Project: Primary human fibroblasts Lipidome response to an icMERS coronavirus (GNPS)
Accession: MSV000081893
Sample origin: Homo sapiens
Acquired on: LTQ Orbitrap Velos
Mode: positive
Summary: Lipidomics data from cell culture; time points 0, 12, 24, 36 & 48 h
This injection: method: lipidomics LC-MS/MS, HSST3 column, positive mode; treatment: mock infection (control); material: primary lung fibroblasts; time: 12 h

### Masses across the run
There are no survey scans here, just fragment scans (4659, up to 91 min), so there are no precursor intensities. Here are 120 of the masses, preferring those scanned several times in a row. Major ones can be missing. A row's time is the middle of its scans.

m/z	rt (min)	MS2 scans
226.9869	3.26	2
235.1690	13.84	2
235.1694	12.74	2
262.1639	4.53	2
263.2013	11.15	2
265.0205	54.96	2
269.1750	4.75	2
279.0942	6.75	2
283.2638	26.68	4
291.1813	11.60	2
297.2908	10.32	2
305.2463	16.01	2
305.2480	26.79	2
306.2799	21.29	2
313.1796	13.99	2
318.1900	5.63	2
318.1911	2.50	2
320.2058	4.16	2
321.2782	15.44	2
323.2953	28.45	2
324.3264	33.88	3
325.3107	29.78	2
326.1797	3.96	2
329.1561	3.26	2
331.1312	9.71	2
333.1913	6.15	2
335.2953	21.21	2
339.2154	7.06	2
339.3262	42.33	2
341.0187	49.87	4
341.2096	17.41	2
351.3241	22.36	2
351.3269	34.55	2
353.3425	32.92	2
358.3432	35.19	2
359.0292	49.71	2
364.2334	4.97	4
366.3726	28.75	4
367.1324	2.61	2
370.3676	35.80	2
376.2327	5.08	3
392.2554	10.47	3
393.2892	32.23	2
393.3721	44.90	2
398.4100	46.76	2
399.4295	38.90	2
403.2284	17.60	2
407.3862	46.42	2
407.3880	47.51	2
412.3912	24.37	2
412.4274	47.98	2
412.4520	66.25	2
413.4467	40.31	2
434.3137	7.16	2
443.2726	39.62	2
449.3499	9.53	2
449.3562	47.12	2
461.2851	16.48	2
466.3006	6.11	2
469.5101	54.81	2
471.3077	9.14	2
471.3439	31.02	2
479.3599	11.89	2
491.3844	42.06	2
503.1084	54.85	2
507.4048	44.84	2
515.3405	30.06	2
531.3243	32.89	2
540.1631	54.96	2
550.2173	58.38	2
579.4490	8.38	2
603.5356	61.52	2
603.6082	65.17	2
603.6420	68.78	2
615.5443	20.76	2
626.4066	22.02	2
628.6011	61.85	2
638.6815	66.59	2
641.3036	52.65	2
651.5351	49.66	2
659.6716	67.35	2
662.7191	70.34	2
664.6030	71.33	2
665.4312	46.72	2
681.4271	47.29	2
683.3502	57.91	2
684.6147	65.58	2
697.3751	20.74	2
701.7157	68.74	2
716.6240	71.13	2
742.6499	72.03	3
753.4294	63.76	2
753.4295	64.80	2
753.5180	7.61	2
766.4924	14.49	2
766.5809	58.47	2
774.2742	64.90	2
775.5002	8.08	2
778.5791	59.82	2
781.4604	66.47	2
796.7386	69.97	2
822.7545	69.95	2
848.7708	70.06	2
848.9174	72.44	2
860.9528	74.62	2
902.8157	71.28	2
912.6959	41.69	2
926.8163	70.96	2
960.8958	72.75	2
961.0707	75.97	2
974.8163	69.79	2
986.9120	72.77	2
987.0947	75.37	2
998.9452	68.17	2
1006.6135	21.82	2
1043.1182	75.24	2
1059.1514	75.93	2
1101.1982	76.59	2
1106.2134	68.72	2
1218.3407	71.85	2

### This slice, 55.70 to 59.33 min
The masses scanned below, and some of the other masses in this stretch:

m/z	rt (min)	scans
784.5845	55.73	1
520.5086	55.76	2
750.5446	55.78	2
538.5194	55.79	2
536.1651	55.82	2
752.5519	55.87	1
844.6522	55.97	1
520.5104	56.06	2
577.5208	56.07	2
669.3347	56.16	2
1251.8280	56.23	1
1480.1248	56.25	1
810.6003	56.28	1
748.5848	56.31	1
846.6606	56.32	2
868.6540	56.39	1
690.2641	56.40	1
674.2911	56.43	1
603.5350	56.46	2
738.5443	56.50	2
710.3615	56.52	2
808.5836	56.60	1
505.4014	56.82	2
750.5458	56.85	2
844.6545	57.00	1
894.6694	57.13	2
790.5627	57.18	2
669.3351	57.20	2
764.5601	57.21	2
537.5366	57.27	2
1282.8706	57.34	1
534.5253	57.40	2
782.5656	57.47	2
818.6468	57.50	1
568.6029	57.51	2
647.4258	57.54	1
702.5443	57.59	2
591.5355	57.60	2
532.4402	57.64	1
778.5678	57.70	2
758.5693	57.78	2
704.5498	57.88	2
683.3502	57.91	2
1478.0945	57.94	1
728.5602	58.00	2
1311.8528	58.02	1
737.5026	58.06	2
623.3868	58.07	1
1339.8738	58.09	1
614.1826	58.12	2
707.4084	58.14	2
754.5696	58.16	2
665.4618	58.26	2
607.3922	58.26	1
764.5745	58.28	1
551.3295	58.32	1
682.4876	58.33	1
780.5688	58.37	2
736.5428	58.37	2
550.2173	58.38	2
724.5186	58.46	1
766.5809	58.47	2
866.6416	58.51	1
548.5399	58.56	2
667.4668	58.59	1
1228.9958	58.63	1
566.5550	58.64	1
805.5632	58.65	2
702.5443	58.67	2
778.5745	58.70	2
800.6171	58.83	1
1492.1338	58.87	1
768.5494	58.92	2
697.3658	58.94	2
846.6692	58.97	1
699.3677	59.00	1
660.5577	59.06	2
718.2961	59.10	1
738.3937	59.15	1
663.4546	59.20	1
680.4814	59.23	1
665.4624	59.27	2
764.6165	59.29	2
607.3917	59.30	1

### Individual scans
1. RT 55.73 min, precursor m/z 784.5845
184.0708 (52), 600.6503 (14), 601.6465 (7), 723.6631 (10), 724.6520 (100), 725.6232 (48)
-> Tentative composition C44H83NO8P+. This scan alone may not settle the call. Some main peaks are unassigned, so the spectrum may be mixed.

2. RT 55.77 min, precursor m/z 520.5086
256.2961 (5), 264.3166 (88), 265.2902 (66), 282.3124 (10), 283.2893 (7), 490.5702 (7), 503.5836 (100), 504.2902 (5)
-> The ion is C34H66NO2+. This scan alone may not settle the call. Some main peaks are unassigned, so the spectrum may be mixed.

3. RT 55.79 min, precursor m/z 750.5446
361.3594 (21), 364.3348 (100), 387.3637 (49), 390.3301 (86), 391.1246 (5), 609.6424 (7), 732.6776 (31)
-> The ion is C43H77NO7P+. This scan alone may not settle the call.
Fragment ions:
387.3637 = C27H47O+

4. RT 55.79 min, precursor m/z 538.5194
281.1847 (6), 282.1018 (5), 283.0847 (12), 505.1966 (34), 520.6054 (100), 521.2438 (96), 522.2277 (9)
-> Tentative composition C34H68NO3+. Some main peaks are unassigned, so the spectrum may be mixed.

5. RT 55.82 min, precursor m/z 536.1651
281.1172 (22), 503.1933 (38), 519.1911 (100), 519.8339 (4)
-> Reads as siloxane background ion. This scan alone may not settle the call.

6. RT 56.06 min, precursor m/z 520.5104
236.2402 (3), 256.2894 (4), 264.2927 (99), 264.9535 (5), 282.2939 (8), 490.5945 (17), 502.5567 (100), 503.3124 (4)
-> The ion is C34H66NO2+. This scan alone may not settle the call. Some main peaks are unassigned, so the spectrum may be mixed.

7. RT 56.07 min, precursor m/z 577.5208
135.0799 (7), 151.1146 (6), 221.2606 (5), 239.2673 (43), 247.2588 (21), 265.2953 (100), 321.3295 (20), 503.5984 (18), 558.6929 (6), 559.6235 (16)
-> The ion is C37H69O4+. This scan alone may not settle the call.

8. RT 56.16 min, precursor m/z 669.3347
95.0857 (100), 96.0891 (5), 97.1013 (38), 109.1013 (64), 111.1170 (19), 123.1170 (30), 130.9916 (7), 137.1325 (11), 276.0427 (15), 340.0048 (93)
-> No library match. No formula scored well. Fragments with one fitting formula: 137.1325 C10H17+, 123.1170 C9H15+, 111.1170 C8H15+, 109.1013 C8H13+, 97.1013 C7H13+, 95.0857 C7H11+.

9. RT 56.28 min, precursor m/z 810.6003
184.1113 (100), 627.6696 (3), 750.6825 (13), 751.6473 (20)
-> A weak lead: PC 38:4, C46H84NO8P, [M+H]+.
Fragment ions:
184.1113 = C13H14N+

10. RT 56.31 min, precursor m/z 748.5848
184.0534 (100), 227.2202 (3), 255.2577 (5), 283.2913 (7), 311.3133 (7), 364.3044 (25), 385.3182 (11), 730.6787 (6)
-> Tentative composition C41H83NO8P+.
Fragment ions:
364.3044 = C19H42NO5+

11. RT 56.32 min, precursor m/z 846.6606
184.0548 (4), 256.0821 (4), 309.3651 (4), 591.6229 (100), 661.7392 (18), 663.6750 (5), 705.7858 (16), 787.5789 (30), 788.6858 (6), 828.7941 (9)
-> Tentative composition C54H88NO6+.

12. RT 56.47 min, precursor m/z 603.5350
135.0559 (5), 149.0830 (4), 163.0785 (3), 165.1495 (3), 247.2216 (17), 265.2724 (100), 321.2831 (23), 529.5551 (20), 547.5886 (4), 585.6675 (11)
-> Tentative composition C39H71O4+. Some main peaks are unassigned, so the spectrum may be mixed.

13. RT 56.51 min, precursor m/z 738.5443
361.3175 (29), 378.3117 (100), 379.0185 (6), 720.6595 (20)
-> The ion is C42H77NO7P+. This scan alone may not settle the call.
Fragment ions:
378.3117 = C20H45NO3P+

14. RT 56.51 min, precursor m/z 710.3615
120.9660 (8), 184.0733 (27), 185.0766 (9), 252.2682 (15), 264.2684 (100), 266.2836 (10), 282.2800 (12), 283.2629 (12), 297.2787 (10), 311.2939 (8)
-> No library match. No formula scored well.

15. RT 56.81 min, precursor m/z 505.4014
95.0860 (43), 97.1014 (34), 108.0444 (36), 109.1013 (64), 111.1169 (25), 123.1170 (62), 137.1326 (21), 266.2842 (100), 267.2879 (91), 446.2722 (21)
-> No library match. No formula scored well. Fragments with one fitting formula: 137.1326 C10H17+, 123.1170 C9H15+, 111.1169 C8H15+, 109.1013 C8H13+, 97.1014 C7H13+, 95.0860 C7H11+.

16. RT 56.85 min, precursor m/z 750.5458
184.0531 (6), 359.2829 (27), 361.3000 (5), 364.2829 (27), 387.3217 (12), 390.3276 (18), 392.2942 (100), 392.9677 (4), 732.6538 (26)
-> Probably PE 38:4, C43H78NO8P, as [M+H-H2O]+. This scan alone may not settle the call.
Fragment ions:
359.2829 = C23H37NO2+•
364.2829 = C22H38NO3+

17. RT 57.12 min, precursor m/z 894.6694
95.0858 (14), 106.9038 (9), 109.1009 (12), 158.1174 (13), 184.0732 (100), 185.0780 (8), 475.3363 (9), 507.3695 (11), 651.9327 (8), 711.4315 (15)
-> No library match. No formula scored well. Fragments with one fitting formula: 109.1009 C8H13+, 95.0858 C7H11+.

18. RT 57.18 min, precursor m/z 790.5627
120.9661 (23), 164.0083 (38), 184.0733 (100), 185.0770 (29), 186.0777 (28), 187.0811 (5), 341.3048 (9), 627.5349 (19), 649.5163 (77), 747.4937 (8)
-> Tentative composition C42H81NO10P+. This scan alone may not settle the call.
Fragment ions:
184.0733 = C5H15NO4P+
341.3048 = C21H41O3+
627.5349 = C41H71O4+
649.5163 = C36H74O7P+

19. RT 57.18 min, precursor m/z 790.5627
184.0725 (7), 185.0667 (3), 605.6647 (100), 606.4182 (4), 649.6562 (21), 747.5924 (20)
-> Tentative composition C42H81NO10P+. This scan alone may not settle the call. Some main peaks are unassigned, so the spectrum may be mixed.

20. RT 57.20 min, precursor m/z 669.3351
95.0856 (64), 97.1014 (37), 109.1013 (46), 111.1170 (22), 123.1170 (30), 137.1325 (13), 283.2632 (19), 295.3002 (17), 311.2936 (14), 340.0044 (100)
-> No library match. No formula scored well. Fragments with one fitting formula: 137.1325 C10H17+, 123.1170 C9H15+, 111.1170 C8H15+, 109.1013 C8H13+, 97.1014 C7H13+, 95.0856 C7H11+.

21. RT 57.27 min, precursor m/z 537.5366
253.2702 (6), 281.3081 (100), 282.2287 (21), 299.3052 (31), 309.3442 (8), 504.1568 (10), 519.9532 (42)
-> Tentatively N-[2-(hexadecanoylamino)ethyl]hexadecanamide, CCCCCCCCCCCCCCCC(=O)NCCNC(=O)CCCCCCCCCCCCCCC or a related isomer (C34H68N2O2, [M+H]+). Likely class: Fatty Acyls. This scan alone may not settle the call.
Fragment ions:
299.3052 = C18H39N2O+

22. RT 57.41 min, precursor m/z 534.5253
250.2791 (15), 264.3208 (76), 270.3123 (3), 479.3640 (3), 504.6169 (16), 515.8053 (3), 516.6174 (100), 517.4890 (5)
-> The ion is C35H68NO2+. This scan alone may not settle the call. Some main peaks are unassigned, so the spectrum may be mixed.

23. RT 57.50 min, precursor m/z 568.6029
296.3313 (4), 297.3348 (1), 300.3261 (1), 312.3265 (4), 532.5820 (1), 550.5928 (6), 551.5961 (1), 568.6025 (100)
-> Likely formula C37H77NO2 ([M+H]+, ion C37H78NO2+).
Possible structures for C37H77NO2 [M+H]+ (probability):
1-[2-hydroxyoctadecyl(methyl)amino]octadecan-2-ol, CCCCCCCCCCCCCCCCC(O)CN(C)CC(O)CCCCCCCCCCCCCCCC 0.34
CCCCCCCCCCCCCCCCCC[N+](C)([O-])CC(O)CCCCCCCCCCCCCCCC (in silico) 0.06
other 0.60
Fragment ions:
296.3313 = C20H42N+
300.3261 = C19H42NO+
312.3265 = C20H42NO+
532.5820 = C37H74N+ loss of 2 H2O
550.5928 = C37H76NO+ loss of H2O
568.6025 = C37H78NO2+ (precursor)

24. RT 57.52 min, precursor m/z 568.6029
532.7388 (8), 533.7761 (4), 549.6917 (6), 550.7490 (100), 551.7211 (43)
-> The ion is C37H78NO2+. This scan alone may not settle the call.

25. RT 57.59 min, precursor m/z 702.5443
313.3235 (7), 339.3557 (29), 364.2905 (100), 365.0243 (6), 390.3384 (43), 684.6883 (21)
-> Tentative composition C39H77NO7P+.
Fragment ions:
390.3384 = C25H44NO2+

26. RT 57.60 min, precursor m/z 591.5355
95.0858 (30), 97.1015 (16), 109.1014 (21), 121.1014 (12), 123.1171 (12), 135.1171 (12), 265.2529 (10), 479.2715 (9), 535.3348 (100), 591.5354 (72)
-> Tentative composition C38H71O4+.
Fragment ions:
95.0858 = C7H11+
97.1015 = C7H13+
109.1014 = C8H13+
121.1014 = C9H13+
123.1171 = C9H15+
135.1171 = C10H15+
265.2529 = C18H33O+
591.5354 = C38H71O4+ (precursor)

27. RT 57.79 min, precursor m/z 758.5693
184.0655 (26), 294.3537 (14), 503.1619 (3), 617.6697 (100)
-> Tentative composition C42H81NO8P+. Some main peaks are unassigned, so the spectrum may be mixed.

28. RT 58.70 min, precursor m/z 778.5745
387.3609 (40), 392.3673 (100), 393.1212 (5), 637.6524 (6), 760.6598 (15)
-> The ion is C45H81NO7P+. This scan alone may not settle the call.
Fragment ions:
387.3609 = C27H47O+

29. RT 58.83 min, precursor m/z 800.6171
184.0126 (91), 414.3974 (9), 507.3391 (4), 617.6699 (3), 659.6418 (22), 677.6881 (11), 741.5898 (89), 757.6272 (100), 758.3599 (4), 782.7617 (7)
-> Tentative composition C45H87NO8P+. This scan alone may not settle the call. Some main peaks are unassigned, so the spectrum may be mixed.

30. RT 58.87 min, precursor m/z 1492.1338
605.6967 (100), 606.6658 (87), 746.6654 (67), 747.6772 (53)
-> Tentative composition C82H161N2O16P2+. Another ion of the same compound would help confirm this. Some main peaks are unassigned, so the spectrum may be mixed.

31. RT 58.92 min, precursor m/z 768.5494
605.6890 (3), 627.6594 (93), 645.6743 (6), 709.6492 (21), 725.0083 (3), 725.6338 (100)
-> The ion is C41H80NNaO8P+. This scan alone may not settle the call. Some main peaks are unassigned, so the spectrum may be mixed.

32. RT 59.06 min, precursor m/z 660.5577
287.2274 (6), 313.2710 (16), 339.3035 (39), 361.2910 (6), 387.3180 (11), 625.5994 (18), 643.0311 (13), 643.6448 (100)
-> Tentative composition C41H74NO5+. This scan alone may not settle the call. Some main peaks are unassigned, so the spectrum may be mixed.

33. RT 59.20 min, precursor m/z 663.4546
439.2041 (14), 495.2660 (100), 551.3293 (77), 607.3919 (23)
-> [M+H]+ of C42H63O4P; probably Tris(2,4-di-tert-butylphenyl)phosphate, CC(C)(C)c1ccc(OP(=O)(Oc2ccc(C(C)(C)C)cc2C(C)(C)C)Oc2ccc(C(C)(C)C)cc2C(C)(C)C)c(C(C)(C)C)c1 or a near isomer.
Possible structures for C42H63O4P [M+H]+ (probability):
Tris(2,4-di-tert-butylphenyl)phosphate, CC(C)(C)c1ccc(OP(=O)(Oc2ccc(C(C)(C)C)cc2C(C)(C)C)Oc2ccc(C(C)(C)C)cc2C(C)(C)C)c(C(C)(C)C)c1 0.40
tris(3,5-ditert-butylphenyl) phosphate, CC(C)(C)c1cc(OP(=O)(Oc2cc(C(C)(C)C)cc(C(C)(C)C)c2)Oc2cc(C(C)(C)C)cc(C(C)(C)C)c2)cc(C(C)(C)C)c1 0.04
other 0.56
Fragment ions:
439.2041 = C26H32O4P+
495.2660 = C30H40O4P+
551.3293 = C34H48O4P+
607.3919 = C38H56O4P+ loss of C4H8

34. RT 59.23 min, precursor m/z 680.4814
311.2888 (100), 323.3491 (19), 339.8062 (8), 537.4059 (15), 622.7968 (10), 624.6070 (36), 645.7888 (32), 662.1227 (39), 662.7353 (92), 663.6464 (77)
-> Tentative composition C42H67NO4P+. Another ion of the same compound would help confirm this.

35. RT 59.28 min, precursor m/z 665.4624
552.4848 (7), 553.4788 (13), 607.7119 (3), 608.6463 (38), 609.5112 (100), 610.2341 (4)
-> Tentative composition C42H64O4P+. The selected precursor is its M+2 isotope peak.

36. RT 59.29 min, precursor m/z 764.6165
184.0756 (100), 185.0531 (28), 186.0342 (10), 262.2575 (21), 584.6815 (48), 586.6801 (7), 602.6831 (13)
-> A weak lead: PC O-34:0;O, C42H86NO8P, [M+H]+.

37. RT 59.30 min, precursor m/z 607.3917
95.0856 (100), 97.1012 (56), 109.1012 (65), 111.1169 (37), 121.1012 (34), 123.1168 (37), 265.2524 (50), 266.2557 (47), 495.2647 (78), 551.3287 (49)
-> Likely formula C38H55O4P ([M+H]+, ion C38H56O4P+).
Possible structures for C38H55O4P [M+H]+ (probability):
CC(C)(C)c1ccc(OP(=O)(Oc2ccc(C(C)(C)C)cc2C(C)(C)C)Oc2ccc(C(C)(C)C)cc2C(C)(C)C)cc1 (in silico) 0.15
(2-tert-butylphenyl) bis(2,4-ditert-butylphenyl) phosphate, CC(C)(C)c1ccc(OP(=O)(Oc2ccccc2C(C)(C)C)Oc2ccc(C(C)(C)C)cc2C(C)(C)C)c(C(C)(C)C)c1 0.06
other 0.79
Fragment ions:
95.0856 = C7H11+
97.1012 = C7H13+
109.1012 = C8H13+
111.1169 = C8H15+
121.1012 = C9H13+
123.1168 = C9H15+
265.2524 = C18H33O+
495.2647 = C30H40O4P+
551.3287 = C34H48O4P+ loss of C4H8

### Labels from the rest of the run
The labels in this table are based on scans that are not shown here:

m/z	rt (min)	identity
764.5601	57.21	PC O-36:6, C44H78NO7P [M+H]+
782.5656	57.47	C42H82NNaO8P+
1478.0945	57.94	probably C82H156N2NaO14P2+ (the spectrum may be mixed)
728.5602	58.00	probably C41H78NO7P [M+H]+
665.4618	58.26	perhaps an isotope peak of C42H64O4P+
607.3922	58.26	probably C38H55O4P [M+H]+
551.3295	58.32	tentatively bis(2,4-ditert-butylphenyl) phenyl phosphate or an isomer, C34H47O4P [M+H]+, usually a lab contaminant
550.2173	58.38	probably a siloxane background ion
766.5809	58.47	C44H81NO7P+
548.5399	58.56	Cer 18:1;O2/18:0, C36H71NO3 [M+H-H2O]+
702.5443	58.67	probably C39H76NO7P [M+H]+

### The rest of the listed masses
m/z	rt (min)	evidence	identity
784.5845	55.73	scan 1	tentatively C44H83NO8P+ (the spectrum may be mixed)
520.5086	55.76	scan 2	probably C34H66NO2+ (the spectrum may be mixed)
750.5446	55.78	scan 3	probably C43H77NO7P+
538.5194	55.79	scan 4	tentatively C34H68NO3+ (the spectrum may be mixed)
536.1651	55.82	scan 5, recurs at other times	probably a siloxane background ion (perhaps background, or a peak's tail)
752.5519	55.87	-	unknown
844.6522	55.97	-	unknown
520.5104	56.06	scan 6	probably C34H66NO2+ (the spectrum may be mixed)
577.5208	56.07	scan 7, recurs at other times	probably C37H69O4+ (perhaps background, or a peak's tail)
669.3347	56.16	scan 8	unknown
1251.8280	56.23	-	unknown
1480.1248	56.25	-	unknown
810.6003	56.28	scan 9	tentatively PC 38:4, C46H84NO8P [M+H]+
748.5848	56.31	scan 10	tentatively C41H83NO8P+
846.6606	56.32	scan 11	tentatively C54H88NO6+
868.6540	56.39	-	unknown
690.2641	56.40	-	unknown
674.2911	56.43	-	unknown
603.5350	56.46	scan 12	tentatively C39H71O4+ (the spectrum may be mixed)
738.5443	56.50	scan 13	probably C42H77NO7P+
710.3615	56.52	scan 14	unknown
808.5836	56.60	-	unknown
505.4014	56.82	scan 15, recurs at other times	unknown (perhaps background, or a peak's tail)
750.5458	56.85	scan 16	likely PE 38:4, C43H78NO8P [M+H-H2O]+
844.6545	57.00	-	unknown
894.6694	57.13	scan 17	unknown
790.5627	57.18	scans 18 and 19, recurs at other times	tentatively C42H81NO10P+ (perhaps background, or a peak's tail)
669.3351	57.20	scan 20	unknown
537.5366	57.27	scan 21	tentatively N-[2-(hexadecanoylamino)ethyl]hexadecanamide or an isomer, C34H68N2O2 [M+H]+, usually a lab contaminant
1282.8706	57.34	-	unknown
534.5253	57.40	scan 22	probably C35H68NO2+ (the spectrum may be mixed)
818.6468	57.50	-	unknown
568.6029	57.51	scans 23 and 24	probably C37H77NO2 [M+H]+
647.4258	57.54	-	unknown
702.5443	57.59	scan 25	tentatively C39H77NO7P+
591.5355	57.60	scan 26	tentatively C38H71O4+
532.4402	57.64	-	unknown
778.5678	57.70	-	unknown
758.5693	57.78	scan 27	tentatively C42H81NO8P+ (the spectrum may be mixed)
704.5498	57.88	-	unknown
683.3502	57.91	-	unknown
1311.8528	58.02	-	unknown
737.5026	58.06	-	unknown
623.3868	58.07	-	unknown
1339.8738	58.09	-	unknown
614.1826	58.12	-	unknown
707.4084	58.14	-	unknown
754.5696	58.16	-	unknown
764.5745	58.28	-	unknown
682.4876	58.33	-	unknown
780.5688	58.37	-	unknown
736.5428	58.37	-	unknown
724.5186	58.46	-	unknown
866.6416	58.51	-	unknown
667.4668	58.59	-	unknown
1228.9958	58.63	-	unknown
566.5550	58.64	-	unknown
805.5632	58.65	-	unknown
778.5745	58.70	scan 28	probably C45H81NO7P+
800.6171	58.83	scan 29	tentatively C45H87NO8P+ (the spectrum may be mixed)
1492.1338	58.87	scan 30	tentatively C82H161N2O16P2+ (the spectrum may be mixed)
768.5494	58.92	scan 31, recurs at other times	probably C41H80NNaO8P+ (the spectrum may be mixed) (perhaps background, or a peak's tail)
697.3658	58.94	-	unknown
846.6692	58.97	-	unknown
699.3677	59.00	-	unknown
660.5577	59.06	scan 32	tentatively C41H74NO5+ (the spectrum may be mixed)
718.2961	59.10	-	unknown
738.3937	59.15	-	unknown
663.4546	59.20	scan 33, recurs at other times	likely Tris(2,4-di-tert-butylphenyl)phosphate or an isomer, C42H63O4P [M+H]+, usually a lab contaminant (perhaps background, or a peak's tail)
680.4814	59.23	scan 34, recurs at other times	tentatively C42H67NO4P+ (perhaps background, or a peak's tail)
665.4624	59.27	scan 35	perhaps an isotope peak of C42H64O4P+
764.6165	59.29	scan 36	tentatively PC O-34:0;O, C42H86NO8P [M+H]+
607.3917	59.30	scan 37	probably C38H55O4P [M+H]+